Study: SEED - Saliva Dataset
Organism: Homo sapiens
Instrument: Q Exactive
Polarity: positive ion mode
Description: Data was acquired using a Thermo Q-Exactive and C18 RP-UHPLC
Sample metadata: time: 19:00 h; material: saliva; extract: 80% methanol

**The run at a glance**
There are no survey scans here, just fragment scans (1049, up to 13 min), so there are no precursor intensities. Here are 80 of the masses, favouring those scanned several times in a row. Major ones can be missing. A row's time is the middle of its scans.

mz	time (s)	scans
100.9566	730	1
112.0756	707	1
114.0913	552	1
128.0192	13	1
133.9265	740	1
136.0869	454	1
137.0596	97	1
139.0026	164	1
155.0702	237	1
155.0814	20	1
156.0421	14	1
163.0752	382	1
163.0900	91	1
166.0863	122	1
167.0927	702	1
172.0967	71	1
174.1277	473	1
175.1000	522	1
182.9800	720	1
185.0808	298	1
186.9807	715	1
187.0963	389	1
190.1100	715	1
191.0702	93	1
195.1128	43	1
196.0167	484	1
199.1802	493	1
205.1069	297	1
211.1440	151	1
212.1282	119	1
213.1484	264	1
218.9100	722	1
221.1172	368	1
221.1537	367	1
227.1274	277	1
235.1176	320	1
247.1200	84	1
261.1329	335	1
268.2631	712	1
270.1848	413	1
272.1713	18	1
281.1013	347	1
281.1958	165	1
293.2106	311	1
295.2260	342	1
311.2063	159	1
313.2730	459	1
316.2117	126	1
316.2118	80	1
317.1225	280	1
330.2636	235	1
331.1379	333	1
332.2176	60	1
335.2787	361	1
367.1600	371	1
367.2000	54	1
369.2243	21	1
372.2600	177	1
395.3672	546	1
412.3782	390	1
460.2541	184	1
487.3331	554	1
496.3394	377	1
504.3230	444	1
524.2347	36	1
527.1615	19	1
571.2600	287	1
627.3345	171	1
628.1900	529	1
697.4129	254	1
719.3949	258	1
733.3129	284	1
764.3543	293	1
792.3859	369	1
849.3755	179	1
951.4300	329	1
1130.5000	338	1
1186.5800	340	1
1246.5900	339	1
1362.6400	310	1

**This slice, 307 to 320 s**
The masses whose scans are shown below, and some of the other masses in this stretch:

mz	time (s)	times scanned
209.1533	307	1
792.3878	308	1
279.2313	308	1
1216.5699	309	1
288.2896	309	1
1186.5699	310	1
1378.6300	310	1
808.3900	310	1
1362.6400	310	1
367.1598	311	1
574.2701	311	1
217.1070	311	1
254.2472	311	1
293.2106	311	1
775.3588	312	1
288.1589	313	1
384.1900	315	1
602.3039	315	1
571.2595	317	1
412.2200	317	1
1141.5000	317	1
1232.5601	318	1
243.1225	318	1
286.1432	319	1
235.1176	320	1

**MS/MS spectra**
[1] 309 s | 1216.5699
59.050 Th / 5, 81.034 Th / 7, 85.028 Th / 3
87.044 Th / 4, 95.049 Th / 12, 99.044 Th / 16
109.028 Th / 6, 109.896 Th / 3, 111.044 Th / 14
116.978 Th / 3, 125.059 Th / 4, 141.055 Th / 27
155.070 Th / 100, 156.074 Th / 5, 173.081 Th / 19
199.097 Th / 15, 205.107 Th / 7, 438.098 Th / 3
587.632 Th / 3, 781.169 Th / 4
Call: By mass alone: 173.081 C8H13O4+, 155.070 C8H11O3+, 141.055 C7H9O3+, 111.044 C6H7O2+, 99.044 C5H7O2+, 95.049 C6H7O+, 81.034 C5H5O+.

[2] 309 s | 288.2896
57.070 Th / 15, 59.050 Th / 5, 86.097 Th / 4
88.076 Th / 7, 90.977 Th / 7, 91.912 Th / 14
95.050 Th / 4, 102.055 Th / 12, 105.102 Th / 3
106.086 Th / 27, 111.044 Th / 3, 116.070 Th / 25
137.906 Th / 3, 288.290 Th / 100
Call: Ion formula C17H38NO2+; adduct and structure open.

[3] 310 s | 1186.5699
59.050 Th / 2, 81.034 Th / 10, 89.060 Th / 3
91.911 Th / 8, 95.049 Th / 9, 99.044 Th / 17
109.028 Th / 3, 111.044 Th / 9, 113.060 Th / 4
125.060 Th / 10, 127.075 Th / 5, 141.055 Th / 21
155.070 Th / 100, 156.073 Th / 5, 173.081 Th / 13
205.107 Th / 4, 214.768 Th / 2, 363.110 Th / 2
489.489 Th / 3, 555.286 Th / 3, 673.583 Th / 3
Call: Ion formula probably C50H92NO30+. Another ion of the same compound would help confirm this.
Peak formulas, by exact mass:
- 81.034 = C5H5O+
- 95.049 = C6H7O+
- 99.044 = C5H7O2+
- 111.044 = C6H7O2+
- 113.060 = C6H9O2+
- 125.060 = C7H9O2+
- 127.075 = C7H11O2+
- 141.055 = C7H9O3+
- 155.070 = C8H11O3+
- 173.081 = C8H13O4+

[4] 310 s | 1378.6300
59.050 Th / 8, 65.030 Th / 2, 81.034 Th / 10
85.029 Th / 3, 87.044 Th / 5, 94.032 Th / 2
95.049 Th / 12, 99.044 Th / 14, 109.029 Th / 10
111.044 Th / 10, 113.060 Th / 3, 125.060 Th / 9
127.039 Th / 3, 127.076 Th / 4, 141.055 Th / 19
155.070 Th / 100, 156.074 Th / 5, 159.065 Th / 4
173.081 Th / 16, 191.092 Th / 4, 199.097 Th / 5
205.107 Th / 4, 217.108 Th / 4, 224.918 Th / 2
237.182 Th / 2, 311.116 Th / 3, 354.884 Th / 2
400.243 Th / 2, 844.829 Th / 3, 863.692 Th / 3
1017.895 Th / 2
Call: By mass alone: 173.081 C8H13O4+, 155.070 C8H11O3+, 141.055 C7H9O3+, 125.060 C7H9O2+, 111.044 C6H7O2+, 109.029 C6H5O2+, 99.044 C5H7O2+, 95.049 C6H7O+, 81.034 C5H5O+, 59.050 C3H7O+.

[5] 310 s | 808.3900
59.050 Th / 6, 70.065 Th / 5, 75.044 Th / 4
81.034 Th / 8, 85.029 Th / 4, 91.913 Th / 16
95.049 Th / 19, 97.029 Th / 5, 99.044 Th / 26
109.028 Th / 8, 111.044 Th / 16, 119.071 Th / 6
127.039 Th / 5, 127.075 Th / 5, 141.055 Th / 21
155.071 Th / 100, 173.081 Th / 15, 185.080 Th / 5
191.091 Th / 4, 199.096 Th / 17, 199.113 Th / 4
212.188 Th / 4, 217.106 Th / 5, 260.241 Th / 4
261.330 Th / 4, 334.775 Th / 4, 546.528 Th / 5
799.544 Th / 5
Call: By mass alone: 155.071 C8H11O3+, 141.055 C7H9O3+, 119.071 C5H11O3+, 111.044 C6H7O2+, 109.028 C6H5O2+, 99.044 C5H7O2+, 95.049 C6H7O+, 81.034 C5H5O+, 59.050 C3H7O+.

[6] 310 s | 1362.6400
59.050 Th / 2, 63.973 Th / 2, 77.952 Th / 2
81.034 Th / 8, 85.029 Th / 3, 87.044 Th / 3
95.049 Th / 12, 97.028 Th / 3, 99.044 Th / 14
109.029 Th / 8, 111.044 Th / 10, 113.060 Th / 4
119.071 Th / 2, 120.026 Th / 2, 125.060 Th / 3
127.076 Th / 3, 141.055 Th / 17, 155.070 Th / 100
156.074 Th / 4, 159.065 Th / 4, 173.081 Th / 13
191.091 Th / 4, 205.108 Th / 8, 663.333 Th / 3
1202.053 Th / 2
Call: By mass alone: 173.081 C8H13O4+, 155.070 C8H11O3+, 141.055 C7H9O3+, 111.044 C6H7O2+, 109.029 C6H5O2+, 99.044 C5H7O2+, 95.049 C6H7O+, 81.034 C5H5O+.

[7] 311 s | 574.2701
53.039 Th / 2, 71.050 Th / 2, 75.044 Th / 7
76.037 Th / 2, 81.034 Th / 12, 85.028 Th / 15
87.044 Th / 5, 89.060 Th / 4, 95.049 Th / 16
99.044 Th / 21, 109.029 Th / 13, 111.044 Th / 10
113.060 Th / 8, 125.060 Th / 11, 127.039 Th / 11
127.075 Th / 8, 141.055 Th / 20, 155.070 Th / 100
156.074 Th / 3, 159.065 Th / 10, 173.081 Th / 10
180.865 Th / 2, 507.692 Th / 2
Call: Likely formula C23H40O15 ([M+NH4]+, ion C23H44NO15+).
Peak formulas, by exact mass:
- 75.044 = C3H7O2+
- 81.034 = C5H5O+
- 85.028 = C4H5O2+
- 87.044 = C4H7O2+
- 95.049 = C6H7O+
- 99.044 = C5H7O2+
- 109.029 = C6H5O2+
- 111.044 = C6H7O2+
- 113.060 = C6H9O2+
- 125.060 = C7H9O2+
- 127.039 = C6H7O3+
- 127.075 = C7H11O2+
- 141.055 = C7H9O3+
- 155.070 = C8H11O3+
- 159.065 = C7H11O4+
- 173.081 = C8H13O4+

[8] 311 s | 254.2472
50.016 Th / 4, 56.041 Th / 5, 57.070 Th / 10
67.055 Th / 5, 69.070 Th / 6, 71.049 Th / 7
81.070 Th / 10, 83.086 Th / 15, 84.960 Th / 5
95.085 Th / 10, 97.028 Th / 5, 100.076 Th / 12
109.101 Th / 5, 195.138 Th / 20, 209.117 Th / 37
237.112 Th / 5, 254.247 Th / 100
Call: Ion formula probably C16H32NO+. A better scan would help confirm this.
Peak formulas, by exact mass:
- 57.070 = C4H9+
- 67.055 = C5H7+
- 69.070 = C5H9+
- 71.049 = C4H7O+
- 81.070 = C6H9+
- 83.086 = C6H11+
- 95.085 = C7H11+
- 100.076 = C5H10NO+
- 109.101 = C8H13+
- 254.247 = C16H32NO+ (precursor)

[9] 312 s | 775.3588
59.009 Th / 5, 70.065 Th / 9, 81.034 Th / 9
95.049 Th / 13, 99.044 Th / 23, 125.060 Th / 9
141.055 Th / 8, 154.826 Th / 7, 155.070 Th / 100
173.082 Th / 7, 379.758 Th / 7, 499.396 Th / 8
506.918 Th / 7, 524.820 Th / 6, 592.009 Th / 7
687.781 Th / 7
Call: By mass alone: 155.070 C8H11O3+, 141.055 C7H9O3+, 125.060 C7H9O2+, 99.044 C5H7O2+, 95.049 C6H7O+, 81.034 C5H5O+, 70.065 C4H8N+.

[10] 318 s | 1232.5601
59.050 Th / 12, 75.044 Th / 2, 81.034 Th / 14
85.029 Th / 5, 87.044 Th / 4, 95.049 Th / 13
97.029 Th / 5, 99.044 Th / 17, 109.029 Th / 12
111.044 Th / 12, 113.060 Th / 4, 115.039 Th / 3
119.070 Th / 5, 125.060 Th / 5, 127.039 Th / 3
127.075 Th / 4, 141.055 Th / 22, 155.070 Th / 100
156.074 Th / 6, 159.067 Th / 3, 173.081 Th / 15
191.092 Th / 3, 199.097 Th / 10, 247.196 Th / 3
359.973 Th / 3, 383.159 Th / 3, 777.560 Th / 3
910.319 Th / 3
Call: By mass alone: 155.070 C8H11O3+, 141.055 C7H9O3+, 119.070 C5H11O3+, 111.044 C6H7O2+, 109.029 C6H5O2+, 99.044 C5H7O2+, 95.049 C6H7O+, 81.034 C5H5O+, 59.050 C3H7O+.

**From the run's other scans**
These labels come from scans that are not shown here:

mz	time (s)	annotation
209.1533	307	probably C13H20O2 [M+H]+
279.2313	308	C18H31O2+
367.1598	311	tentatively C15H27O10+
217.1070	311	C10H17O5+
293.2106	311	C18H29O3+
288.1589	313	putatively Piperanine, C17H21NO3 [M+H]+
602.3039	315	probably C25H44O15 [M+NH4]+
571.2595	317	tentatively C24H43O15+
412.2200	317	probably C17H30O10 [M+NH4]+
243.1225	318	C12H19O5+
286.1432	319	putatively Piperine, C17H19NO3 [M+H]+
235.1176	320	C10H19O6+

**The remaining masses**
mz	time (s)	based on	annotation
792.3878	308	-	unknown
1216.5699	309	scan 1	unknown
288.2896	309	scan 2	probably C17H38NO2+
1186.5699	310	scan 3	tentatively C50H92NO30+
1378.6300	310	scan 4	unknown
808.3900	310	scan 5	unknown
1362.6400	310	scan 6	unknown
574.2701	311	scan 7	probably C23H40O15 [M+NH4]+
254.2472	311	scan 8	tentatively C16H32NO+
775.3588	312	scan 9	unknown
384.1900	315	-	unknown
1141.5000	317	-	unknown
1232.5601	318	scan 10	unknown